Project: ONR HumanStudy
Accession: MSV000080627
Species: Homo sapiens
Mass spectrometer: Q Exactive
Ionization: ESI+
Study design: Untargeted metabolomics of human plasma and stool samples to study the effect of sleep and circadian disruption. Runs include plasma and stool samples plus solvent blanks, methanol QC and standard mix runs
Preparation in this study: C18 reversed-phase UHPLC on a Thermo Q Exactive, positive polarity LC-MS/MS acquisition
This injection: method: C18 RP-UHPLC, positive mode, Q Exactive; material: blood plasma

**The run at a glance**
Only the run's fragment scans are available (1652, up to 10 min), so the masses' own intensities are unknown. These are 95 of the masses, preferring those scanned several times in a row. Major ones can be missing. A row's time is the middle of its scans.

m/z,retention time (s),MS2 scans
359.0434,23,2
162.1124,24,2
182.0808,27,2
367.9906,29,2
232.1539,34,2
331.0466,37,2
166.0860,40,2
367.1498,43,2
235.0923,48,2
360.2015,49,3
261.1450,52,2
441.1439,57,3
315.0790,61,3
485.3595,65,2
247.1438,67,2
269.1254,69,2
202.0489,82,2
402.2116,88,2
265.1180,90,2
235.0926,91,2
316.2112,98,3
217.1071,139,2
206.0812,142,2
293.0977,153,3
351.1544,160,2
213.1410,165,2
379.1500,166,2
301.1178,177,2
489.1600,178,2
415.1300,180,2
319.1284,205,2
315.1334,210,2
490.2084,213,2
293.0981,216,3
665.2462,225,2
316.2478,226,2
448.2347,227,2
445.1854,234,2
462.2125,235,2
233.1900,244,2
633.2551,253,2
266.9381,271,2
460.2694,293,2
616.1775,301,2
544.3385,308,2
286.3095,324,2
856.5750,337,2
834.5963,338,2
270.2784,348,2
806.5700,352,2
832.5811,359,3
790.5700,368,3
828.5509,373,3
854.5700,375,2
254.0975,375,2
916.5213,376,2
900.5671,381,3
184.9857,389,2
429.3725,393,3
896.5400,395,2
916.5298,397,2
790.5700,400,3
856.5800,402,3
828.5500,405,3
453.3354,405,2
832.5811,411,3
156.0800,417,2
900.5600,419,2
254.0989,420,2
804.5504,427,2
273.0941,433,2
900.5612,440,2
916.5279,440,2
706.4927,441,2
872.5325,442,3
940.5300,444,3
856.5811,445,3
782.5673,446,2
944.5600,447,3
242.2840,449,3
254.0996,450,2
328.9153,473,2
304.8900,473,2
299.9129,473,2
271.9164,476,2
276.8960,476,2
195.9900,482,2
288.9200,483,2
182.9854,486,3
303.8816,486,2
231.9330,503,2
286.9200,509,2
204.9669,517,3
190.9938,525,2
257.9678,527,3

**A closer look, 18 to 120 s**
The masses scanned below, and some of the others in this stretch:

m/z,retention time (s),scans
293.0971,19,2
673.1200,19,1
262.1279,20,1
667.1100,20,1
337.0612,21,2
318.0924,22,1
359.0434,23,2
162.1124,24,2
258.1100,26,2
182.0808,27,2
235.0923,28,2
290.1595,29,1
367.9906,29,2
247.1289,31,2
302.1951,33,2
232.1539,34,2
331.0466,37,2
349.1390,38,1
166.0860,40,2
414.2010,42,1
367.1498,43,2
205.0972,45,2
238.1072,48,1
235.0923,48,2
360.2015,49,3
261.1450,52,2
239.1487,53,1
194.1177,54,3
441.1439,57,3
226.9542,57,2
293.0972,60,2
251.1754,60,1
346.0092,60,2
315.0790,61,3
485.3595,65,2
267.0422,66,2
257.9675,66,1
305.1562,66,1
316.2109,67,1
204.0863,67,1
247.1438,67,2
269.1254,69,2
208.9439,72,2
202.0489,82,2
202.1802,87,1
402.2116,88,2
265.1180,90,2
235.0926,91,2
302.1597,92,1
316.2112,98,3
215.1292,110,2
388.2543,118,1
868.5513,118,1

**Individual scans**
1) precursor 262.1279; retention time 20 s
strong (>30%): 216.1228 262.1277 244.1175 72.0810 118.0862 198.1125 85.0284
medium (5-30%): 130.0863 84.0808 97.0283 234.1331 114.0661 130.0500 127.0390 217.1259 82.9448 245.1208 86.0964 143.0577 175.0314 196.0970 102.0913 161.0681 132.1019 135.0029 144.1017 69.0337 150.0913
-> Composition C11H20NO6+; not identified further. Class: Carboxylic acids and derivatives.
Peak assignments: 69.0337 C4H5O+; 72.0810 C4H10N+; 84.0808 C5H10N+; 85.0284 C4H5O2+; 86.0964 C5H12N+; 97.0283 C5H5O2+; 102.0913 C5H12NO+; 118.0862 C5H12NO2+; 127.0390 C6H7O3+; 130.0500 C5H8NO3+; 130.0863 C6H12NO2+; 132.1019 C6H14NO2+; 144.1017 C7H14NO2+; 150.0913 C9H12NO+; 196.0970 C10H14NO3+; 198.1125 C10H16NO3+; 216.1228 C10H18NO4+; 234.1331 C10H20NO5+; 244.1175 C11H18NO5+; 262.1277 C11H20NO6+ (precursor)
Ranked candidates for C11H21NO7 [M+H-H2O]+: N-(1-Deoxy-1-fructosyl)valine, CC(C)C(NCC1(O)OC(CO)C(O)C1O)C(=O)O, p=0.15; CC(C)C(NCC(=O)C(O)C(O)C(O)CO)C(=O)O, p=0.10; N-(1-deoxy-fructopyranos-1-yl)-valine betaine, CC(C)C(NCC1(O)OCC(O)C(O)C1O)C(=O)O, p=0.04; none of these, p=0.71

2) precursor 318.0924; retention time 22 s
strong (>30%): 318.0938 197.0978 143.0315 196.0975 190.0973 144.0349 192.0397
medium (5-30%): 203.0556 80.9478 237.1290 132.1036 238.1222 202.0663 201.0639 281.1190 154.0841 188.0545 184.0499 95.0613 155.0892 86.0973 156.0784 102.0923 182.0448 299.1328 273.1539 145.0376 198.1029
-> Fragments with one fitting formula: 86.0973 C5H12N+.

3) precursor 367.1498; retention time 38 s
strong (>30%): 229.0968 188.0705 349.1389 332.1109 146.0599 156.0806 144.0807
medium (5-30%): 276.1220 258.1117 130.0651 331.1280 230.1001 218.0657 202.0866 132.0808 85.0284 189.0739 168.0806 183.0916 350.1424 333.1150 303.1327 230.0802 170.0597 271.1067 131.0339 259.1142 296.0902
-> Formula C17H22N2O7, ion [M+H]+. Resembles 1-beta-D-Glucopyranosyl-L-tryptophan (NC(Cc1cn(C2OC(CO)C(O)C(O)C2O)c2ccccc12)C(=O)O) but not peak for peak; possibly an isomer. Belongs to Nucleosides, nucleotides, and analogues > Nucleoside and nucleotide analogues.
Peak assignments: 85.0284 C4H5O2+; 130.0651 C9H8N+; 132.0808 C9H10N+; 144.0807 C10H10N+; 146.0599 C9H8NO+; 156.0806 C11H10N+; 168.0806 C12H10N+; 170.0597 C11H8NO+; 183.0916 C12H11N2+; 188.0705 C11H10NO2+; 202.0866 C12H12NO2+; 218.0657 C8H12NO6+; 229.0968 C13H13N2O2+; 230.0802 C13H12NO3+; 258.1117 C15H16NO3+; 276.1220 C15H18NO4+; 303.1327 C16H19N2O4+; 332.1109 C17H18NO6+

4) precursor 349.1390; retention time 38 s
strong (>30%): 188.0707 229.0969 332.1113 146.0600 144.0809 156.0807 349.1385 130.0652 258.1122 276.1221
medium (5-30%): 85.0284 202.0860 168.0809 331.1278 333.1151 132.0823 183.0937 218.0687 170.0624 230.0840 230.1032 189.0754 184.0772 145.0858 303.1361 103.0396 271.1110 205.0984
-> Comes out with scan 3, and together they fit one molecule, C17H22N2O7, as [M+H]+ there and [M+H-H2O]+ here. That would make the ion C17H21N2O6+.
Peak assignments: 85.0284 C4H5O2+; 103.0396 C4H7O3+; 130.0652 C9H8N+; 144.0809 C10H10N+; 146.0600 C9H8NO+; 156.0807 C11H10N+; 168.0809 C12H10N+; 188.0707 C11H10NO2+; 202.0860 C12H12NO2+; 218.0687 C11H10N2O3+•; 229.0969 C13H13N2O2+; 230.0840 C16H10N2+•; 258.1122 C15H16NO3+; 276.1221 C15H18NO4+; 331.1278 C17H19N2O5+; 332.1113 C17H18NO6+; 349.1385 C17H21N2O6+ (precursor)

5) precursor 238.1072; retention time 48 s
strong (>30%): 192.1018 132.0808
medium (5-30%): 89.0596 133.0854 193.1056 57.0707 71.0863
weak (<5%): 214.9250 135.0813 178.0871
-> Likely formula C12H15NO4 ([M+H]+, ion C12H16NO4+). Class: Carboxylic acids and derivatives.
Peak assignments: 57.0707 C4H9+; 71.0863 C5H11+; 89.0596 C4H9O2+; 132.0808 C9H10N+; 192.1018 C11H14NO2+

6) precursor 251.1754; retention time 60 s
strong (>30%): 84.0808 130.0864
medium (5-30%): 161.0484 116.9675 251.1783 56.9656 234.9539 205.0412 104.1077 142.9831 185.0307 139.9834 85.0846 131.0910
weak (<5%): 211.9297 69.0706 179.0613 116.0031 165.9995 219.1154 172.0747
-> Likely formula C14H22N2O2 ([M+H]+, ion C14H23N2O2+). Class: Carboxylic acids and derivatives.
Peak assignments: 69.0706 C5H9+; 84.0808 C5H10N+; 104.1077 C5H14NO+; 130.0864 C6H12NO2+; 251.1783 C14H23N2O2+ (precursor)

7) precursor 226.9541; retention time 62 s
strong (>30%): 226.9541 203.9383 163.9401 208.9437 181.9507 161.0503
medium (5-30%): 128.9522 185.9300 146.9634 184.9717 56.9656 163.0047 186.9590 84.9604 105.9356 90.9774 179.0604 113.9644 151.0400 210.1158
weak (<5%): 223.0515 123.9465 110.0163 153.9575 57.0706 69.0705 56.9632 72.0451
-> Reads as salt cluster ion.

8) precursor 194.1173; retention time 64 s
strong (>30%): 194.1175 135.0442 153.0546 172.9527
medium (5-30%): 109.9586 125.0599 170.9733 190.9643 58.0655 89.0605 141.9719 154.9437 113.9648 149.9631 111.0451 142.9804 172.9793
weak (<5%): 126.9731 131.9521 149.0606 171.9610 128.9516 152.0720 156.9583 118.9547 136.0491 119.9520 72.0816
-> Ion formula probably C11H16NO2+.

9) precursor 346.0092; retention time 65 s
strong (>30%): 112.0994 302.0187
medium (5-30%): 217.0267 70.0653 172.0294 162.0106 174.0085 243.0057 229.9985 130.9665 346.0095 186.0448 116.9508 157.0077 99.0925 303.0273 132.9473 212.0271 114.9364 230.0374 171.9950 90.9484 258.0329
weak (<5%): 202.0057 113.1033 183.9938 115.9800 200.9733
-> Neutral losses: CO2 to 302.0187. Fragments with one fitting formula: 99.0925 C5H11N2+, 70.0653 C4H8N+.

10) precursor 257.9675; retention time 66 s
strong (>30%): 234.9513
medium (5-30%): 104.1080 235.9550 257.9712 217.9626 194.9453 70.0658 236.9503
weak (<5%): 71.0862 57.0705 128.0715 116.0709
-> Reads as inorganic or metal-containing ion.

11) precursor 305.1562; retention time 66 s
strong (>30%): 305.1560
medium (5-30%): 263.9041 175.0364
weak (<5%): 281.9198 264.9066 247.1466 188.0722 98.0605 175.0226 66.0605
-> Composition C12H26NaO7+; not identified further. This ion alone may not settle the call.

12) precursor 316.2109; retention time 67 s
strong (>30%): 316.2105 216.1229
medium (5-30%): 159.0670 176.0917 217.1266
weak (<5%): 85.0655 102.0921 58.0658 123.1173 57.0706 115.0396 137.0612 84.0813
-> [M+H]+ of C16H29NO5; best candidate, uncertain: COC(=O)CCC(=O)OCCN1C(C)(C)CC(O)CC1(C)C.
Peak assignments: 57.0706 C4H9+; 58.0658 C3H8N+; 85.0655 C5H9O+; 102.0921 C5H12NO+; 115.0396 C5H7O3+; 123.1173 C9H15+; 159.0670 C10H9NO+•; 176.0917 C7H14NO4+; 216.1229 C10H18NO4+; 316.2105 C16H30NO5+ (precursor)
Ranked candidates for C16H29NO5 [M+H]+: COC(=O)CCC(=O)OCCN1C(C)(C)CC(O)CC1(C)C, p=0.64; C=C(CC(=O)OC)OOCCN1C(C)(C)CC(O)CC1(C)C, p=0.06; COC(=O)CCC(=O)OCCN1C(C)(C)CCC(O)C1(C)C, p=0.03; none of these, p=0.27

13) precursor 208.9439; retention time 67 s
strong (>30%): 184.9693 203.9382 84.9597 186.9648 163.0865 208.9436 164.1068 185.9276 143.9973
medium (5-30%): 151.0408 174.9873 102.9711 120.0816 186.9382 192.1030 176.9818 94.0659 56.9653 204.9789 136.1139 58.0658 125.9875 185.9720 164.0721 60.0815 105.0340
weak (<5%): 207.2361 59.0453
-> Reads as inorganic or metal-containing ion.

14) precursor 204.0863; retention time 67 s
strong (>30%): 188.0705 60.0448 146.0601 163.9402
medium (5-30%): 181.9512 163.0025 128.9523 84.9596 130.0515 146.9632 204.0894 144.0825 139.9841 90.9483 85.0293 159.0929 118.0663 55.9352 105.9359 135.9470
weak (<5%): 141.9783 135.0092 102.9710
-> Ion formula probably C8H14NO5+. The call may need more than this one scan. Some main peaks are unassigned, so the spectrum may be mixed.

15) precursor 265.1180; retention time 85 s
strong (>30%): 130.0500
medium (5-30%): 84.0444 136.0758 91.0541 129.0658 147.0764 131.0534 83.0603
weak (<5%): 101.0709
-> Neutral formula C13H16N2O4 ([M+H]+); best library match Phenylacetylglutamine, SMILES c1cccc(CC(=O)NC(CCC(N)=O)C(=O)O)c1. A positional isomer or stereoisomer could give the same spectrum. Class: Organic acids and derivatives / Carboxylic acids and derivatives.
Peak assignments: 83.0603 C4H7N2+; 84.0444 C4H6NO+; 91.0541 C7H7+ benzyl/tropylium; 101.0709 C4H9N2O+; 129.0658 C5H9N2O2+; 130.0500 C5H8NO3+ from *C(CCC(N)=O)C(=O)O; 136.0758 C8H10NO+ from *NC(=O)Cc1ccccc1; 147.0764 C5H11N2O3+ from *NC(CCC(N)=O)C(=O)O

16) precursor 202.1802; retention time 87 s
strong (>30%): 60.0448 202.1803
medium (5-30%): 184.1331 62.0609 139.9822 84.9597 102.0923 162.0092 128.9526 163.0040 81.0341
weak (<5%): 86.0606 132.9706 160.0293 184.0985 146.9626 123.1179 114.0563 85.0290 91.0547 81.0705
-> Ion formula probably C11H24NO2+.
Peak assignments: 60.0448 C2H6NO+; 62.0609 C2H8NO+; 81.0341 C5H5O+; 86.0606 C4H8NO+; 102.0923 C5H12NO+; 202.1803 C11H24NO2+ (precursor)
Ranked candidates for C11H23NO2 [M+H]+: 4-Hydroxy-1-(2-hydroxyethyl)-2,2,6,6-tetramethylpiperidine, CC1(C)CC(O)CC(C)(C)N1CCO, p=0.10; none of these, p=0.90

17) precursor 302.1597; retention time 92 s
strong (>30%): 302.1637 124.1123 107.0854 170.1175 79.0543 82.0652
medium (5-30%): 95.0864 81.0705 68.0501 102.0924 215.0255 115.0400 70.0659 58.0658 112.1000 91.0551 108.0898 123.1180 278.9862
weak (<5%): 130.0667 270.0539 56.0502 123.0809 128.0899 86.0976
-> Neutral losses: C5H8O4 to 170.1175. Ranked ion formulas (unconfirmed): C14H24NO6+ 0.81. If C14H24NO6+: fragments: 170.1175 C9H16NO2+, 123.0809 C8H11O+, 107.0854 C8H11+, 95.0864 C7H11+, 91.0551 C7H7+, 81.0705 C6H9+, 79.0543 C6H7+.

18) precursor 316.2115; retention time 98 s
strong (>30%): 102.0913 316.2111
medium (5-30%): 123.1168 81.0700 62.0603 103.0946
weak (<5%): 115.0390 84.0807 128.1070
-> Likely formula C16H29NO5 ([M+H]+, ion C16H30NO5+). Class: Fatty Acyls.
Peak assignments: 62.0603 C2H8NO+; 81.0700 C6H9+; 102.0913 C5H12NO+; 115.0390 C5H7O3+; 123.1168 C9H15+; 316.2111 C16H30NO5+ (precursor)
Ranked candidates for C16H29NO5 [M+H]+: COC(=O)CCC(=O)OCCN1C(C)(C)CC(O)CC1(C)C, p=0.11; CC1(C)CC(OC(=O)CCCC(=O)O)CC(C)(C)N1CCO (in silico), p=0.03; COC(=O)CCC(=O)OC1CC(C)(C)N(CCO)C(C)(C)C1 (in silico), p=0.03; none of these, p=0.83

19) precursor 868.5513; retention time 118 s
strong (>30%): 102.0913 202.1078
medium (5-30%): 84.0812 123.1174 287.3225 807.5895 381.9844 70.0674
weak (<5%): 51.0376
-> Fragments with one fitting formula: 123.1174 C9H15+, 84.0812 C5H10N+.

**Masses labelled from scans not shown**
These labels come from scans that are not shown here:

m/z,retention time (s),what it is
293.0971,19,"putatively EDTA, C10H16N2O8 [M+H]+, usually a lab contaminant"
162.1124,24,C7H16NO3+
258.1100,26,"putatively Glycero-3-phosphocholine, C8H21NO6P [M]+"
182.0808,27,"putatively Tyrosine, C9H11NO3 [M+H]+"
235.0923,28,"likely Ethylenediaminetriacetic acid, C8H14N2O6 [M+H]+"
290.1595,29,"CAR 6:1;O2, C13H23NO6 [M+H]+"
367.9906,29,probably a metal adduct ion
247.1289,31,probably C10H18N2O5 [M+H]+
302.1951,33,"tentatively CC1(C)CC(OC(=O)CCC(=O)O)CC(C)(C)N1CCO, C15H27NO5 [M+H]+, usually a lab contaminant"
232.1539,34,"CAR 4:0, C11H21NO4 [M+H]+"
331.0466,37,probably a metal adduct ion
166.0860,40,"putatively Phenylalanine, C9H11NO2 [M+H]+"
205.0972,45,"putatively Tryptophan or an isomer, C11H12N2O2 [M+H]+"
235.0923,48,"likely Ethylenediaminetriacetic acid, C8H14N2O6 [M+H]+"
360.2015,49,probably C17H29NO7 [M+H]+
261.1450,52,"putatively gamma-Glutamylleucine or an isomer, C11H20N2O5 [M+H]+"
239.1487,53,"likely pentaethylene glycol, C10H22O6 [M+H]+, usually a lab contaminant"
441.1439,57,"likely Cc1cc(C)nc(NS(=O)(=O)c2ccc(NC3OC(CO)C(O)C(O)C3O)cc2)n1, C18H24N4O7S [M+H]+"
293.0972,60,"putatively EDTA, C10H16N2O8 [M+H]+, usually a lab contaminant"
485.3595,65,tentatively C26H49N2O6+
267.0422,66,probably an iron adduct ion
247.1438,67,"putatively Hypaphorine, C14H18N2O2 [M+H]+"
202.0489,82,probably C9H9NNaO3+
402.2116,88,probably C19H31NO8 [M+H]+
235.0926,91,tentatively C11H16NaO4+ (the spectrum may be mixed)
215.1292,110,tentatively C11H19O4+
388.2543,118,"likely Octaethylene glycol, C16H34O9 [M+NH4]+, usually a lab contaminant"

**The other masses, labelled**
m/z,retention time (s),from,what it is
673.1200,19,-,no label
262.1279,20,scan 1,C11H20NO6+
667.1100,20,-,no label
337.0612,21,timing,"probably [M+2Na-H]+ of the molecule that gives 293.0971 (putatively EDTA), usually a lab contaminant"
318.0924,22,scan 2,no label
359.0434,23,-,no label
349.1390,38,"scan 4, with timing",probably [M+H-H2O]+ of the molecule that gives 367.1498 (tentatively 1-beta-D-Glucopyranosyl-L-tryptophan or an isomer)
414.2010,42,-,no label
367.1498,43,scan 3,"tentatively 1-beta-D-Glucopyranosyl-L-tryptophan or an isomer, C17H22N2O7 [M+H]+"
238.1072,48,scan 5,probably C12H15NO4 [M+H]+
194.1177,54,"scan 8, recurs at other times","tentatively C11H16NO2+ (perhaps background, or a peak's tail)"
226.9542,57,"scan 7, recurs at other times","probably a salt cluster ion (perhaps background, or a peak's tail)"
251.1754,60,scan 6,probably C14H22N2O2 [M+H]+
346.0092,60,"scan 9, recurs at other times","no label (perhaps background, or a peak's tail)"
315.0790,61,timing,"probably [M+Na]+ of the molecule that gives 293.0972 (putatively EDTA), usually a lab contaminant"
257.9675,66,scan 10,probably an inorganic or metal-containing ion
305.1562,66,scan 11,probably C12H26NaO7+
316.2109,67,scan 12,"tentatively COC(=O)CCC(=O)OCCN1C(C)(C)CC(O)CC1(C)C, C16H29NO5 [M+H]+, usually a lab contaminant"
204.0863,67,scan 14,tentatively C8H14NO5+ (the spectrum may be mixed)
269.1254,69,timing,probably [M+Na]+ of the molecule that gives 247.1438 (putatively Hypaphorine)
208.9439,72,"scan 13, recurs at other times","probably an inorganic or metal-containing ion (perhaps background, or a peak's tail)"
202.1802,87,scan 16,tentatively C11H24NO2+
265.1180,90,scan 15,"putatively Phenylacetylglutamine, C13H16N2O4 [M+H]+"
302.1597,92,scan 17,no label
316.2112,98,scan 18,probably C16H29NO5 [M+H]+
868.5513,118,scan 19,no label

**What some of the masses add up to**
- At 19 s, 2 masses probably come from one molecule, putatively EDTA (C10H16N2O8), usually a lab contaminant: 293.0971 [M+H]+ and 337.0612 [M+2Na-H]+.
- At 43 s, 2 masses probably come from one molecule, tentatively 1-beta-D-Glucopyranosyl-L-tryptophan or an isomer (C17H22N2O7): 367.1498 [M+H]+ and 349.1390 [M+H-H2O]+.
- At 60 s, 2 masses probably come from one molecule, putatively EDTA (C10H16N2O8), usually a lab contaminant: 293.0972 [M+H]+ and 315.0790 [M+Na]+.
- At 67 s, 2 masses probably come from one molecule, putatively Hypaphorine (C14H18N2O2): 247.1438 [M+H]+ and 269.1254 [M+Na]+.